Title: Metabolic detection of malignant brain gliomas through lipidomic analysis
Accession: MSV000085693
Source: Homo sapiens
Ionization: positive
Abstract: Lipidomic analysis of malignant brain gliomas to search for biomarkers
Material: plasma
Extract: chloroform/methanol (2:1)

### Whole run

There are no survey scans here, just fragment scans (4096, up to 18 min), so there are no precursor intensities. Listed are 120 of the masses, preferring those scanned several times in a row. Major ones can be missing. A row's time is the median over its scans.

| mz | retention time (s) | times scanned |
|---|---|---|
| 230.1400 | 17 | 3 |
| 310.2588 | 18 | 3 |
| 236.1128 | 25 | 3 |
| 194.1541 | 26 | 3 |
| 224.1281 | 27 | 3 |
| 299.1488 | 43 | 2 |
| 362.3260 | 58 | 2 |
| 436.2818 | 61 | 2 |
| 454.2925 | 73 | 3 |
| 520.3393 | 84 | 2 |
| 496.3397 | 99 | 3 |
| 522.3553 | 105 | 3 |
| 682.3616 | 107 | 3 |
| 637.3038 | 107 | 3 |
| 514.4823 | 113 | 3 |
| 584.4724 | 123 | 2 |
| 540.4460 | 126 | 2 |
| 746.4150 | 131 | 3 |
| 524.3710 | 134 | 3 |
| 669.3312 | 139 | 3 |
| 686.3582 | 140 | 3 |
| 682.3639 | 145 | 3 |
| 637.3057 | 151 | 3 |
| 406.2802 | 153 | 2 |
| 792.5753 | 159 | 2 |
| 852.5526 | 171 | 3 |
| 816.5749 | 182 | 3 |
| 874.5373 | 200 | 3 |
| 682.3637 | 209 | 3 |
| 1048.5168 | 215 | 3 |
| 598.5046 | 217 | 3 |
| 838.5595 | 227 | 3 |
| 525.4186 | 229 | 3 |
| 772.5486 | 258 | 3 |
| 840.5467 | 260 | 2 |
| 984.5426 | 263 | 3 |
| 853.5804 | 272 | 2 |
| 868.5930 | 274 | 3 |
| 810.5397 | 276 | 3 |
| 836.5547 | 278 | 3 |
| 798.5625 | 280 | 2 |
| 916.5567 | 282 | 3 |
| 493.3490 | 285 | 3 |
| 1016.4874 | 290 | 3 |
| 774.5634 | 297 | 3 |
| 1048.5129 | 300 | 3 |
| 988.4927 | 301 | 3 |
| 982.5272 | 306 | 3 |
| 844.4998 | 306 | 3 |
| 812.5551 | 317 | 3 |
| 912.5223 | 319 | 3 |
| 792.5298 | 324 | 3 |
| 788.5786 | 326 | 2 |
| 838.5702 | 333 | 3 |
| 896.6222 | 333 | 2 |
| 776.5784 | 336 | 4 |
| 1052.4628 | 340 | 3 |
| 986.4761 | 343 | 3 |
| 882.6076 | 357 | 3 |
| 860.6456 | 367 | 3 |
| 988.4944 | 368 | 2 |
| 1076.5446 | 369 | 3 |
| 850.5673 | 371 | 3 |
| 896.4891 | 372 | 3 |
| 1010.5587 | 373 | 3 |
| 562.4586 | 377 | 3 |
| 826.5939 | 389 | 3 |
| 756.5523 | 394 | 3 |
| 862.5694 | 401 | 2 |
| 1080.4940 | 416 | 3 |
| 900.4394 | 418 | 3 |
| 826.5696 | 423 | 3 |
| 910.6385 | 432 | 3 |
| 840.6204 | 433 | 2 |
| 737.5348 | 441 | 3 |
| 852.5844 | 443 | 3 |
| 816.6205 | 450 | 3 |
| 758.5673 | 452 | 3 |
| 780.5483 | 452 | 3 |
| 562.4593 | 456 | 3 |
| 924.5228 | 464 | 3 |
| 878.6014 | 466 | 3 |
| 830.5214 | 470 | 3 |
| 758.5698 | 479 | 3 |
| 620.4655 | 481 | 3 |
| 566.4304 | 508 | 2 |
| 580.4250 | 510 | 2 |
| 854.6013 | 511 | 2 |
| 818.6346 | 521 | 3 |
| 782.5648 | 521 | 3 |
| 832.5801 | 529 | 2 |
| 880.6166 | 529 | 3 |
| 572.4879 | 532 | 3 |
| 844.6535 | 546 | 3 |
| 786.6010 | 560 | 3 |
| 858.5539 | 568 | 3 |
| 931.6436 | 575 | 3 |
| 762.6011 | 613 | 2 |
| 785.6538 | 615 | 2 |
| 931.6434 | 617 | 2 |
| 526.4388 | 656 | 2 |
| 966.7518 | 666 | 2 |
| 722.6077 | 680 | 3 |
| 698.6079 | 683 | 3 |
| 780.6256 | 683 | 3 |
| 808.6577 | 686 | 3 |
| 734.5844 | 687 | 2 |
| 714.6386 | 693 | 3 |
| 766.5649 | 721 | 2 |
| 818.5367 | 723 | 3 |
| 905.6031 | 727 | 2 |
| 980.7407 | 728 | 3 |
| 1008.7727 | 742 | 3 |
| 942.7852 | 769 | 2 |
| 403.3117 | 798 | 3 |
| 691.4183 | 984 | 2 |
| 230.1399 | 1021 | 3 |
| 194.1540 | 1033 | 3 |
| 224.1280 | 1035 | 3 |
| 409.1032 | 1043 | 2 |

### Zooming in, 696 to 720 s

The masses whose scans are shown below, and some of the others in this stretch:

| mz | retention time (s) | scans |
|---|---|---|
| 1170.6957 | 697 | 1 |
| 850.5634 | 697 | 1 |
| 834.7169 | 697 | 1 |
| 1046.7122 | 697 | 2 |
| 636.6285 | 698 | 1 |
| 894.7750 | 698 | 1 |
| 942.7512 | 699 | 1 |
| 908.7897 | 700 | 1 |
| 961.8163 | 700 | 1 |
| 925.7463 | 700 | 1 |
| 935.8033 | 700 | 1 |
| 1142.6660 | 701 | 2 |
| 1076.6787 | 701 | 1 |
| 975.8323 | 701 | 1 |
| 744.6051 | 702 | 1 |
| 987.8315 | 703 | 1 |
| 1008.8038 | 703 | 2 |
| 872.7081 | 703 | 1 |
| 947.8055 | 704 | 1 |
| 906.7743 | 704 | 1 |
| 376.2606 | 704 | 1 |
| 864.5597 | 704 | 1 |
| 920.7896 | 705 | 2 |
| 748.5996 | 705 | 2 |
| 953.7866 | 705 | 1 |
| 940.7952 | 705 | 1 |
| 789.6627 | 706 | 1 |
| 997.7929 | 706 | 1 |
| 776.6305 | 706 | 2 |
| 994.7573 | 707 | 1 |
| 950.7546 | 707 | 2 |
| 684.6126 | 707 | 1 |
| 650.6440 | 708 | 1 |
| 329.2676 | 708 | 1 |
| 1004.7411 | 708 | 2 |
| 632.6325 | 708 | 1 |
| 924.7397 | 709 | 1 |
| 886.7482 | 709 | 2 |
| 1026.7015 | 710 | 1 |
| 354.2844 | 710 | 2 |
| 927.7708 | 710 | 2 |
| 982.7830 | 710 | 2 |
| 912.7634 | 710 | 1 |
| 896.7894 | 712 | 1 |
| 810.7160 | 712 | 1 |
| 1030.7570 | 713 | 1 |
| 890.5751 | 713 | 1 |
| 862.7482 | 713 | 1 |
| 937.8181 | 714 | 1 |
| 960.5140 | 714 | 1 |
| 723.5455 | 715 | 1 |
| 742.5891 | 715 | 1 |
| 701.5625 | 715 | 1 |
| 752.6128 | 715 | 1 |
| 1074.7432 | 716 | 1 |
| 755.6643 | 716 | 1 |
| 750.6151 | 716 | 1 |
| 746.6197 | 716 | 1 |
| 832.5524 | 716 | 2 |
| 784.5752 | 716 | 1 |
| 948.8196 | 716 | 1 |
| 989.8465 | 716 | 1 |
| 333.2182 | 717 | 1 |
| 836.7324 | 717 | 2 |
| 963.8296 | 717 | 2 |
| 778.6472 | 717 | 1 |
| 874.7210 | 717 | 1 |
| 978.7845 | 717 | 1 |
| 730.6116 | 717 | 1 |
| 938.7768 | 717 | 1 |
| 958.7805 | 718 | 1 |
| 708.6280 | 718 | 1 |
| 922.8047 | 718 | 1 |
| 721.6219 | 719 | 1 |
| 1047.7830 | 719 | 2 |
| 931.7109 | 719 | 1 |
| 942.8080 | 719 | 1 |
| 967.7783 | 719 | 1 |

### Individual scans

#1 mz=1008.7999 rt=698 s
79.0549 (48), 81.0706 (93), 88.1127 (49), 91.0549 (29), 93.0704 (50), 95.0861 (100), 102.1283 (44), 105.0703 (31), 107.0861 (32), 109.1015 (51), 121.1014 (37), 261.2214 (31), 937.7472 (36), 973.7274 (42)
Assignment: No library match. No confident formula. Low-mass fragments fit 121.1014 C9H13+, 109.1015 C8H13+, 107.0861 C8H11+, 105.0703 C8H9+, 102.1283 C6H16N+, 95.0861 C7H11+, 93.0704 C7H9+, 91.0549 C7H7+, 88.1127 C5H14N+, 81.0706 C6H9+, 79.0549 C6H7+.

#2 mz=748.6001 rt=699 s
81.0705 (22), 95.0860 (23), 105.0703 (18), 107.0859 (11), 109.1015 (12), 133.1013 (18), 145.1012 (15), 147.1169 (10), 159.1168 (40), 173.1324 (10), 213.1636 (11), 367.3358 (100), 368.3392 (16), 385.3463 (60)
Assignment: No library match. Formula candidates: C52H78NO2+, score 0.15. Low-mass fragments fit 159.1168 C12H15+, 147.1169 C11H15+, 145.1012 C11H13+, 133.1013 C10H13+, 109.1015 C8H13+, 107.0859 C8H11+, 105.0703 C8H9+, 95.0860 C7H11+, 81.0705 C6H9+.

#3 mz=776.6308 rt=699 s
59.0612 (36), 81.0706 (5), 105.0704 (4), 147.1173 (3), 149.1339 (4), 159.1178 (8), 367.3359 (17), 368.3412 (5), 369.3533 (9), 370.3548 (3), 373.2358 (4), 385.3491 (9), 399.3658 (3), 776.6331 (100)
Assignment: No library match. No confident formula. Low-mass fragments fit 159.1178 C12H15+, 149.1339 C11H17+, 147.1173 C11H15+, 105.0704 C8H9+, 81.0706 C6H9+, 59.0612 C2H7N2+.

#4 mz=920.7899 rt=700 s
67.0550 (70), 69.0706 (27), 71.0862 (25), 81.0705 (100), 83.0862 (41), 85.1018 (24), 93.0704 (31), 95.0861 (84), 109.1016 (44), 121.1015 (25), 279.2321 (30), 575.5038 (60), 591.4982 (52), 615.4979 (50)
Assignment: Ion formula probably C56H106NO8+.
Fragment ions:
- m/z 67.0550 C5H7+
- m/z 69.0706 C5H9+
- m/z 71.0862 C5H11+
- m/z 81.0705 C6H9+
- m/z 83.0862 C6H11+
- m/z 85.1018 C6H13+
- m/z 93.0704 C7H9+
- m/z 95.0861 C7H11+
- m/z 109.1016 C8H13+
- m/z 121.1015 C9H13+
- m/z 279.2321 C18H31O2+
- m/z 575.5038 C37H67O4+
- m/z 591.4982 C37H67O5+

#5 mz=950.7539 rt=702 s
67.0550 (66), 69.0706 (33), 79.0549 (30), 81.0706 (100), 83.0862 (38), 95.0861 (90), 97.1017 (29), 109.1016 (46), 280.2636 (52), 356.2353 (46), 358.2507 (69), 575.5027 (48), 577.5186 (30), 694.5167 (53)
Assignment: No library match. No confident formula. Low-mass fragments fit 109.1016 C8H13+, 97.1017 C7H13+, 95.0861 C7H11+, 83.0862 C6H11+, 81.0706 C6H9+, 79.0549 C6H7+, 69.0706 C5H9+, 67.0550 C5H7+.

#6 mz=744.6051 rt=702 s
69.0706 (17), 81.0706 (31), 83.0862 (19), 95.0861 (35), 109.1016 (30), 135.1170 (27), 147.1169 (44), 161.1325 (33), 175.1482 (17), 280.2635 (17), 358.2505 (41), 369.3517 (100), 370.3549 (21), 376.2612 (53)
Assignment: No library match. No confident formula. Low-mass fragments fit 161.1325 C12H17+, 147.1169 C11H15+, 135.1170 C10H15+, 109.1016 C8H13+, 95.0861 C7H11+, 83.0862 C6H11+, 81.0706 C6H9+, 69.0706 C5H9+.

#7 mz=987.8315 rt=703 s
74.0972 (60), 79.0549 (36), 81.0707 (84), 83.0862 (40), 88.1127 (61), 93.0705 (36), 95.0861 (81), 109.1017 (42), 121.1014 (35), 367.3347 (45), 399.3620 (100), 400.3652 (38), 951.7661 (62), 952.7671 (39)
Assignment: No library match. No confident formula. Low-mass fragments fit 121.1014 C9H13+, 109.1017 C8H13+, 95.0861 C7H11+, 93.0705 C7H9+, 88.1127 C5H14N+, 83.0862 C6H11+, 81.0707 C6H9+, 79.0549 C6H7+, 74.0972 C4H12N+.

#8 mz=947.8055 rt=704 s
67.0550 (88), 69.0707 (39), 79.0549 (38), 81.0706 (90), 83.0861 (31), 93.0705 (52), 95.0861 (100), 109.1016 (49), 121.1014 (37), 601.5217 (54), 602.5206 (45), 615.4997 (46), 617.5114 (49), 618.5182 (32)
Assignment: Ion formula probably C57H107N2O8+. Another ion of the same compound would help confirm this. Confidence 0.82.
Fragment ions:
- m/z 67.0550 C5H7+
- m/z 69.0707 C5H9+
- m/z 79.0549 C6H7+
- m/z 81.0706 C6H9+
- m/z 83.0861 C6H11+
- m/z 93.0705 C7H9+
- m/z 95.0861 C7H11+
- m/z 109.1016 C8H13+
- m/z 121.1014 C9H13+
- m/z 601.5217 C39H69O4+
- m/z 602.5206 C38H68NO4+

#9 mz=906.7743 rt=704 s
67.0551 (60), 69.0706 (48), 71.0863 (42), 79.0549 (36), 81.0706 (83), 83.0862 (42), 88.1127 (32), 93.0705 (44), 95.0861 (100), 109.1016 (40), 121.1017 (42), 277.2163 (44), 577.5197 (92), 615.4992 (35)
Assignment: Composition C55H104NO8+; not identified further. Confidence 0.93. Class: Glycerolipids.
Fragment ions:
- m/z 67.0551 C5H7+
- m/z 69.0706 C5H9+
- m/z 71.0863 C5H11+
- m/z 79.0549 C6H7+
- m/z 81.0706 C6H9+
- m/z 83.0862 C6H11+
- m/z 93.0705 C7H9+
- m/z 95.0861 C7H11+
- m/z 109.1016 C8H13+
- m/z 121.1017 C9H13+
- m/z 277.2163 C18H29O2+
- m/z 577.5197 C37H69O4+

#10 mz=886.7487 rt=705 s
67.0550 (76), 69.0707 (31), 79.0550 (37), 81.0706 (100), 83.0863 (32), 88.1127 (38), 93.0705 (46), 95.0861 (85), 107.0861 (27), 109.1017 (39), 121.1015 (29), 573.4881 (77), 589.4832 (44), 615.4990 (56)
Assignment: Ion formula probably C55H100NO7+. Confidence 0.84.
Fragment ions:
- m/z 67.0550 C5H7+
- m/z 69.0707 C5H9+
- m/z 79.0550 C6H7+
- m/z 81.0706 C6H9+
- m/z 83.0863 C6H11+
- m/z 93.0705 C7H9+
- m/z 95.0861 C7H11+
- m/z 107.0861 C8H11+
- m/z 109.1017 C8H13+
- m/z 121.1015 C9H13+
- m/z 573.4881 C37H65O4+
- m/z 589.4832 C37H65O5+
- m/z 615.4990 C39H67O5+

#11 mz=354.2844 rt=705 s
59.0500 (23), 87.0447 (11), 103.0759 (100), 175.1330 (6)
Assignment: C17H40NO6+; most likely C17H36O6 as [M+NH4]+. No structure assigned. Confidence 0.95. Class: Organooxygen compounds.
Fragment ions:
- m/z 59.0500 C3H7O+
- m/z 87.0447 C4H7O2+
- m/z 103.0759 C5H11O2+
- m/z 175.1330 C9H19O3+
Chance of each structure for C17H36O6 [M+NH4]+:
- 42% CCCCOCCOCCOCOCCOCCOCCCC
- 58% none of these

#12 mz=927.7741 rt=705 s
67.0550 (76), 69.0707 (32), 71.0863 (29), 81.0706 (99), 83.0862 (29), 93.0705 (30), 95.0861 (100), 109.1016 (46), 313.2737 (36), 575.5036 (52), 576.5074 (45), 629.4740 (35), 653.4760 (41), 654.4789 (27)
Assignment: Composition C57H103N2O7+; not identified further. Another ion of the same compound would help confirm this. Confidence 0.91.
Fragment ions:
- m/z 67.0550 C5H7+
- m/z 69.0707 C5H9+
- m/z 71.0863 C5H11+
- m/z 81.0706 C6H9+
- m/z 83.0862 C6H11+
- m/z 93.0705 C7H9+
- m/z 95.0861 C7H11+
- m/z 109.1016 C8H13+
- m/z 313.2737 C19H37O3+

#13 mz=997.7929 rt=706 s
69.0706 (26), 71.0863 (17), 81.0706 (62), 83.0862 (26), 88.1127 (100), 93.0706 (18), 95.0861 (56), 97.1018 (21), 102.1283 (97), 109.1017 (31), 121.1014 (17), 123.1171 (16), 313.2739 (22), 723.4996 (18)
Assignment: Ion formula probably C58H109O12+. Another ion of the same compound would help confirm this. Confidence 0.83.
Fragment ions:
- m/z 69.0706 C5H9+
- m/z 71.0863 C5H11+
- m/z 81.0706 C6H9+
- m/z 83.0862 C6H11+
- m/z 93.0706 C7H9+
- m/z 95.0861 C7H11+
- m/z 97.1018 C7H13+
- m/z 109.1017 C8H13+
- m/z 121.1014 C9H13+
- m/z 123.1171 C9H15+
- m/z 313.2739 C19H37O3+

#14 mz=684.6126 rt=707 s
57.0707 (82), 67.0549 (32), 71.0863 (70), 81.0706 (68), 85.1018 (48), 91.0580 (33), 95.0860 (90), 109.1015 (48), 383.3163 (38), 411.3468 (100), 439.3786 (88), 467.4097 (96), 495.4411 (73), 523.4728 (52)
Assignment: [M+NH4]+ of TG 38:0, C41H78O6 (rule-based lipid annotation). Sum composition; the individual chains are not resolved.
Fragment ions:
- m/z 57.0707 C4H9+
- m/z 67.0549 C5H7+
- m/z 71.0863 C5H11+
- m/z 81.0706 C6H9+
- m/z 85.1018 C6H13+
- m/z 95.0860 C7H11+
- m/z 109.1015 C8H13+
- m/z 383.3163 C23H43O4+
- m/z 411.3468 C25H47O4+
- m/z 439.3786 C27H51O4+
- m/z 467.4097 C29H55O4+
- m/z 495.4411 C31H59O4+
- m/z 523.4728 C33H63O4+

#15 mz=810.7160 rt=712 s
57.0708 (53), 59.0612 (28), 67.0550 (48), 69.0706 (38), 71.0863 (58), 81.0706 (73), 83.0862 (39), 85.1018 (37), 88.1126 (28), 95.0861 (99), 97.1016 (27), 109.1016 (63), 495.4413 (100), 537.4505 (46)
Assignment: Ion formula probably C49H96NO7+. Confidence 0.82. Class: Glycerolipids.
Fragment ions:
- m/z 57.0708 C4H9+
- m/z 67.0550 C5H7+
- m/z 69.0706 C5H9+
- m/z 71.0863 C5H11+
- m/z 81.0706 C6H9+
- m/z 83.0862 C6H11+
- m/z 85.1018 C6H13+
- m/z 95.0861 C7H11+
- m/z 97.1016 C7H13+
- m/z 109.1016 C8H13+
- m/z 495.4413 C31H59O4+
- m/z 537.4505 C33H61O5+

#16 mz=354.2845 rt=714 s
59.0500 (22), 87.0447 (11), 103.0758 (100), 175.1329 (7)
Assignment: C17H40NO6+; most likely C17H36O6 as [M+NH4]+. No structure assigned. Confidence 0.95. Class: Organooxygen compounds.
Fragment ions:
- m/z 59.0500 C3H7O+
- m/z 87.0447 C4H7O2+
- m/z 103.0758 C5H11O2+
- m/z 175.1329 C9H19O3+
Chance of each structure for C17H36O6 [M+NH4]+:
- 42% CCCCOCCOCCOCOCCOCCOCCCC
- 58% none of these

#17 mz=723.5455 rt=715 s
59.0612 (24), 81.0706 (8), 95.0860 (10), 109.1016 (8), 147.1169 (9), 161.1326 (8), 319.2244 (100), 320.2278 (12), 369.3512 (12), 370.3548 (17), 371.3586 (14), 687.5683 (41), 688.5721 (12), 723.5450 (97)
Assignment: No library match. No confident formula. Precursor loses HCl to 687.5683. Low-mass fragments fit 161.1326 C12H17+, 147.1169 C11H15+, 109.1016 C8H13+, 95.0860 C7H11+, 81.0706 C6H9+, 59.0612 C2H7N2+.

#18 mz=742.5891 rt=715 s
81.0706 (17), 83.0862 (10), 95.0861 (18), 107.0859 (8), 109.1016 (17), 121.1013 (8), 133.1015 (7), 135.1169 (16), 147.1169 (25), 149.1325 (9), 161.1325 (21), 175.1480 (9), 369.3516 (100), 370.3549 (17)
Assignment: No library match. No confident formula. Low-mass fragments fit 161.1325 C12H17+, 149.1325 C11H17+, 147.1169 C11H15+, 135.1169 C10H15+, 133.1015 C10H13+, 121.1013 C9H13+, 109.1016 C8H13+, 107.0859 C8H11+, 95.0861 C7H11+, 83.0862 C6H11+, 81.0706 C6H9+.

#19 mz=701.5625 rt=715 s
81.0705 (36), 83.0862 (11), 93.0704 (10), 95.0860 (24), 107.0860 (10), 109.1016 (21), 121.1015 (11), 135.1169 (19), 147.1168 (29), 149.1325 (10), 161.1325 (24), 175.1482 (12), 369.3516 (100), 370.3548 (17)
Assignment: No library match. No confident formula. Low-mass fragments fit 161.1325 C12H17+, 149.1325 C11H17+, 147.1168 C11H15+, 135.1169 C10H15+, 121.1015 C9H13+, 109.1016 C8H13+, 107.0860 C8H11+, 95.0860 C7H11+, 93.0704 C7H9+, 83.0862 C6H11+, 81.0705 C6H9+.

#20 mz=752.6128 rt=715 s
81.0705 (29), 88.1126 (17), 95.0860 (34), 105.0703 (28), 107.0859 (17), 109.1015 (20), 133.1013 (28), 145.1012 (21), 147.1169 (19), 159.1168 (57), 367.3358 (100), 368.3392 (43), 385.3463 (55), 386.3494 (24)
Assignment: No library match. No confident formula. Low-mass fragments fit 159.1168 C12H15+, 147.1169 C11H15+, 145.1012 C11H13+, 133.1013 C10H13+, 109.1015 C8H13+, 107.0859 C8H11+, 105.0703 C8H9+, 95.0860 C7H11+, 88.1126 C5H14N+, 81.0705 C6H9+.

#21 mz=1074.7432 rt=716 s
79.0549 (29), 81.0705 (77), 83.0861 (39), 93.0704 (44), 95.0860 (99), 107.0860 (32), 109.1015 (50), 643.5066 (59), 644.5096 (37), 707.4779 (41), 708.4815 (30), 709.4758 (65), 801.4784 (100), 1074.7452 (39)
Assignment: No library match. No confident formula. Low-mass fragments fit 109.1015 C8H13+, 107.0860 C8H11+, 95.0860 C7H11+, 93.0704 C7H9+, 83.0861 C6H11+, 81.0705 C6H9+, 79.0549 C6H7+.

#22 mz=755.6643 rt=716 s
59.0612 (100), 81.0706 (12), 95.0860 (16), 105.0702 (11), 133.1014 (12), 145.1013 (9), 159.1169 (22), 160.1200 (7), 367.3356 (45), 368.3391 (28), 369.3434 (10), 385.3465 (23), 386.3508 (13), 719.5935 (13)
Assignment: Ion formula probably C48H87N2O4+. Another ion of the same compound would help confirm this. Confidence 0.70.
Fragment ions:
- m/z 59.0612 C2H7N2+
- m/z 81.0706 C6H9+
- m/z 95.0860 C7H11+
- m/z 105.0702 C8H9+
- m/z 133.1014 C10H13+
- m/z 145.1013 C11H13+
- m/z 159.1169 C12H15+

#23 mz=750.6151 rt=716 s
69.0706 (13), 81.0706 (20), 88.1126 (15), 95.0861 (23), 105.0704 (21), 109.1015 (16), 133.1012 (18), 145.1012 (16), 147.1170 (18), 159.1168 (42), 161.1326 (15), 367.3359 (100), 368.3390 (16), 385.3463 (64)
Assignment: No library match. Formula candidates: C52H80NO2+, score 0.10. Low-mass fragments fit 161.1326 C12H17+, 159.1168 C12H15+, 147.1170 C11H15+, 145.1012 C11H13+, 133.1012 C10H13+, 109.1015 C8H13+, 105.0704 C8H9+, 95.0861 C7H11+, 88.1126 C5H14N+, 81.0706 C6H9+, 69.0706 C5H9+.

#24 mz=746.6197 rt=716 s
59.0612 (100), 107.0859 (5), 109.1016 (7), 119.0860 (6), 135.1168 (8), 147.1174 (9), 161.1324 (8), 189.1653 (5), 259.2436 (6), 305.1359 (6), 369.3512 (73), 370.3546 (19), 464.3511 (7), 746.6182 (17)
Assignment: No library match. No confident formula. Low-mass fragments fit 161.1324 C12H17+, 147.1174 C11H15+, 135.1168 C10H15+, 119.0860 C9H11+, 109.1016 C8H13+, 107.0859 C8H11+, 59.0612 C2H7N2+.

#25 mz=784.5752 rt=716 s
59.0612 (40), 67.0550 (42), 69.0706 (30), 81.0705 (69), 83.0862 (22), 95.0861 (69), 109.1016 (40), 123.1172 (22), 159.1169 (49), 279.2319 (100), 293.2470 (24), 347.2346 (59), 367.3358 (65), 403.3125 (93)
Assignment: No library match. No confident formula. Low-mass fragments fit 159.1169 C12H15+, 123.1172 C9H15+, 109.1016 C8H13+, 95.0861 C7H11+, 83.0862 C6H11+, 81.0705 C6H9+, 69.0706 C5H9+, 67.0550 C5H7+, 59.0612 C2H7N2+.

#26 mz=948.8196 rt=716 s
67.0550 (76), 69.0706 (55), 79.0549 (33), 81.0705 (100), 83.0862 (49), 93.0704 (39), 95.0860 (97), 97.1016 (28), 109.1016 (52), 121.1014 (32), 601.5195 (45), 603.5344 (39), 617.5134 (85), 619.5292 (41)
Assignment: Ion formula probably C58H110NO8+. This scan alone may not settle the call. Confidence 0.76.
Fragment ions:
- m/z 67.0550 C5H7+
- m/z 69.0706 C5H9+
- m/z 79.0549 C6H7+
- m/z 81.0705 C6H9+
- m/z 83.0862 C6H11+
- m/z 93.0704 C7H9+
- m/z 95.0860 C7H11+
- m/z 97.1016 C7H13+
- m/z 109.1016 C8H13+
- m/z 121.1014 C9H13+
- m/z 601.5195 C39H69O4+
- m/z 603.5344 C39H71O4+
- m/z 617.5134 C39H69O5+
- m/z 619.5292 C39H71O5+

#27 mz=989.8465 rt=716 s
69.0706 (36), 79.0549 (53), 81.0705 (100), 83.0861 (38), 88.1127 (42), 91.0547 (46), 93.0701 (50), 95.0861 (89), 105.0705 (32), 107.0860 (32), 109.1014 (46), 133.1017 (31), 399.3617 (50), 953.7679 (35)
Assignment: Ion formula probably C60H113N2O8+. Another ion of the same compound would help confirm this. Confidence 0.63.
Fragment ions:
- m/z 69.0706 C5H9+
- m/z 79.0549 C6H7+
- m/z 81.0705 C6H9+
- m/z 83.0861 C6H11+
- m/z 88.1127 C5H14N+
- m/z 91.0547 C7H7+
- m/z 93.0701 C7H9+
- m/z 95.0861 C7H11+
- m/z 105.0705 C8H9+
- m/z 107.0860 C8H11+
- m/z 109.1014 C8H13+
- m/z 133.1017 C10H13+

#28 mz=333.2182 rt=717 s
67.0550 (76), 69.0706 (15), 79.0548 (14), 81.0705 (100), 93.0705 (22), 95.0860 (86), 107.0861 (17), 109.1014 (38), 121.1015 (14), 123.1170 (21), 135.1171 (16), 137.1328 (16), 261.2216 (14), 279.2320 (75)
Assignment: C17H34O4P+ fits the precursor's mass; [M+H]+ of C17H33O4P. Structure not assigned.
Fragment ions:
- m/z 67.0550 C5H7+
- m/z 69.0706 C5H9+
- m/z 79.0548 C6H7+
- m/z 81.0705 C6H9+
- m/z 93.0705 C7H9+
- m/z 95.0860 C7H11+
- m/z 107.0861 C8H11+
- m/z 109.1014 C8H13+
- m/z 121.1015 C9H13+
- m/z 123.1170 C9H15+
- m/z 135.1171 C10H15+
- m/z 137.1328 C10H17+

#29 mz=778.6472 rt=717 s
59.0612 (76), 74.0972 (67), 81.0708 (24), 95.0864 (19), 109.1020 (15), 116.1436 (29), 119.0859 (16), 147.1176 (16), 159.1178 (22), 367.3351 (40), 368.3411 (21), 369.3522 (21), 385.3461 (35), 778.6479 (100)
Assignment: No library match. No confident formula. Low-mass fragments fit 159.1178 C12H15+, 147.1176 C11H15+, 119.0859 C9H11+, 116.1436 C7H18N+, 109.1020 C8H13+, 95.0864 C7H11+, 81.0708 C6H9+, 74.0972 C4H12N+, 59.0612 C2H7N2+.

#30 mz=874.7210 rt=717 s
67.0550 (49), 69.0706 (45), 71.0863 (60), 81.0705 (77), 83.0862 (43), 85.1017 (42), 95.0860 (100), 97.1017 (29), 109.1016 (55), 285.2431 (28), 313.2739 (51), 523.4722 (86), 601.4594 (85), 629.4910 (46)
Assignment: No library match. No confident formula. Low-mass fragments fit 109.1016 C8H13+, 97.1017 C7H13+, 95.0860 C7H11+, 85.1017 C6H13+, 83.0862 C6H11+, 81.0705 C6H9+, 71.0863 C5H11+, 69.0706 C5H9+, 67.0550 C5H7+.

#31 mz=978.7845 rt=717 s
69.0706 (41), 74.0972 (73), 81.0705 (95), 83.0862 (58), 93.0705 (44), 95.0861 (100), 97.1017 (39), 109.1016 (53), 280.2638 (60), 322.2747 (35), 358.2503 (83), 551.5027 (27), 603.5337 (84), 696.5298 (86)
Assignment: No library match. No confident formula. Low-mass fragments fit 109.1016 C8H13+, 97.1017 C7H13+, 95.0861 C7H11+, 93.0705 C7H9+, 83.0862 C6H11+, 81.0705 C6H9+, 74.0972 C4H12N+, 69.0706 C5H9+.

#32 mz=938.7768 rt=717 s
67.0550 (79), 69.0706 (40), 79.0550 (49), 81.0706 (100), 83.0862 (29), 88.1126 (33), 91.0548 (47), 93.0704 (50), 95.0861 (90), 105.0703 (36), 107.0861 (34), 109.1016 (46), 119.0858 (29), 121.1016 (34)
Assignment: Ion formula probably C57H105NNaO7+. Another ion of the same compound would help confirm this. Confidence 0.88.
Fragment ions:
- m/z 67.0550 C5H7+
- m/z 69.0706 C5H9+
- m/z 79.0550 C6H7+
- m/z 81.0706 C6H9+
- m/z 83.0862 C6H11+
- m/z 88.1126 C5H14N+
- m/z 91.0548 C7H7+
- m/z 93.0704 C7H9+
- m/z 95.0861 C7H11+
- m/z 105.0703 C8H9+
- m/z 107.0861 C8H11+
- m/z 109.1016 C8H13+
- m/z 119.0858 C9H11+
- m/z 121.1016 C9H13+

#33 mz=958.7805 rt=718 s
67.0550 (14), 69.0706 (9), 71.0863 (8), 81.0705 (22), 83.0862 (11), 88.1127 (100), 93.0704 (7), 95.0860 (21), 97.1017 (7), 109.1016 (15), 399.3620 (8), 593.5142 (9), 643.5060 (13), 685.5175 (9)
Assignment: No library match. No confident formula. Low-mass fragments fit 109.1016 C8H13+, 97.1017 C7H13+, 95.0860 C7H11+, 93.0704 C7H9+, 88.1127 C5H14N+, 83.0862 C6H11+, 81.0705 C6H9+, 71.0863 C5H11+, 69.0706 C5H9+, 67.0550 C5H7+.

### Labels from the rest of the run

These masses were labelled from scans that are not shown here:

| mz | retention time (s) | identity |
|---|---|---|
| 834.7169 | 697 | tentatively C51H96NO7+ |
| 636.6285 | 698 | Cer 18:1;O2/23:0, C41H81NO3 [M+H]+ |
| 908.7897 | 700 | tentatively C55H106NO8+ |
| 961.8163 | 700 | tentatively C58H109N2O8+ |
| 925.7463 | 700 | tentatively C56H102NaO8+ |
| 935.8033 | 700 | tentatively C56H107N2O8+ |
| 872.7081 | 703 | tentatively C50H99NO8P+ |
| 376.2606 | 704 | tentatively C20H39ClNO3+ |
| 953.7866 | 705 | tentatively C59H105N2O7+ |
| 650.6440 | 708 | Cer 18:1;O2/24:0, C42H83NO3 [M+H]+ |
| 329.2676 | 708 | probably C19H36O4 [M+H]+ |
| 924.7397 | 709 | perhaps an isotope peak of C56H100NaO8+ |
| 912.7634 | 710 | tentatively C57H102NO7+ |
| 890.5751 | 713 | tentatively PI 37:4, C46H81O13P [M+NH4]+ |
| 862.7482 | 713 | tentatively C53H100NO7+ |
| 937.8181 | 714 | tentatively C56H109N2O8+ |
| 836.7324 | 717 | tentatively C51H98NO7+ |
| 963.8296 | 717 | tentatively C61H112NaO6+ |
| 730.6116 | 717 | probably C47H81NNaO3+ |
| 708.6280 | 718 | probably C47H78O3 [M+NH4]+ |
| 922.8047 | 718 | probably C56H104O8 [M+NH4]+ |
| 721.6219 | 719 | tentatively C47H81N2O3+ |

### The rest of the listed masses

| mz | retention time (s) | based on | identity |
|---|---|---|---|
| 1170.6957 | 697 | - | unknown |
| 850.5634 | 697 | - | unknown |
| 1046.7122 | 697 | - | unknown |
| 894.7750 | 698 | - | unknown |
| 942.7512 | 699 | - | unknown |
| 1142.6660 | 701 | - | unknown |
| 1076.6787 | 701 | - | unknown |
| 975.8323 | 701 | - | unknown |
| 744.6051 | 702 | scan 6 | unknown |
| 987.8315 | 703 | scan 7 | unknown |
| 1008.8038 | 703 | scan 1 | unknown |
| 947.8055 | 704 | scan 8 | tentatively C57H107N2O8+ |
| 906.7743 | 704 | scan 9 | C55H104NO8+ |
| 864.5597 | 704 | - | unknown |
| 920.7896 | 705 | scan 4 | tentatively C56H106NO8+ |
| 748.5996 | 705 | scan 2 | unknown |
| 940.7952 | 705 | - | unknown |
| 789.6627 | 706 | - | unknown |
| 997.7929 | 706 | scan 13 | tentatively C58H109O12+ |
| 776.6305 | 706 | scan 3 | unknown |
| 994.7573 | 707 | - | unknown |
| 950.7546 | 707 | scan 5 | unknown |
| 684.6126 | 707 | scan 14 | TG 38:0, C41H78O6 [M+NH4]+ |
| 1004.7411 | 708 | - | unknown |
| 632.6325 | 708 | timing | probably [M+H-H2O]+ of the molecule that gives 650.6440 (Cer 18:1;O2/24:0) |
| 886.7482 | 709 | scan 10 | tentatively C55H100NO7+ |
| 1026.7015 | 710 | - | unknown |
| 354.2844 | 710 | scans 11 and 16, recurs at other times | probably C17H36O6 [M+NH4]+ (perhaps background, or a peak's tail) |
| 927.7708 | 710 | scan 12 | probably C57H103N2O7+ |
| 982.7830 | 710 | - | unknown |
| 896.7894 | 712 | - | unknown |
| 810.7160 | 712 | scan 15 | tentatively C49H96NO7+ |
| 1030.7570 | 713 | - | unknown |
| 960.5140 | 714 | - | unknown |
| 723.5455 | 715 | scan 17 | unknown |
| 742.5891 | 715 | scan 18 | unknown |
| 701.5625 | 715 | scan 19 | unknown |
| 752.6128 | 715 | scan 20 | unknown |
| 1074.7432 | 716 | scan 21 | unknown |
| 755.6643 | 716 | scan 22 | tentatively C48H87N2O4+ |
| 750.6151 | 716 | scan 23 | unknown |
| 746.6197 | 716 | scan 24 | unknown |
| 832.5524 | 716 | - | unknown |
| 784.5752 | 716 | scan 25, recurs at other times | unknown (perhaps background, or a peak's tail) |
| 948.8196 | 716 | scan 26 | tentatively C58H110NO8+ |
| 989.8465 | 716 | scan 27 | tentatively C60H113N2O8+ |
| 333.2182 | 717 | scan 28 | probably C17H33O4P [M+H]+ |
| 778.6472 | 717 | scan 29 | unknown |
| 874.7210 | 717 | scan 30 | unknown |
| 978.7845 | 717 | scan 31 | unknown |
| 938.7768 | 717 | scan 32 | tentatively C57H105NNaO7+ |
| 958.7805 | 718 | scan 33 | unknown |
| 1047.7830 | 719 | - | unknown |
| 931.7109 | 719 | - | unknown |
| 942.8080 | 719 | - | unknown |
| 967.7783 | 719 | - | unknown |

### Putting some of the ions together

- At 708 s, 2 masses probably come from one molecule, Cer 18:1;O2/24:0 (C42H83NO3): 650.6440 [M+H]+ and 632.6325 [M+H-H2O]+.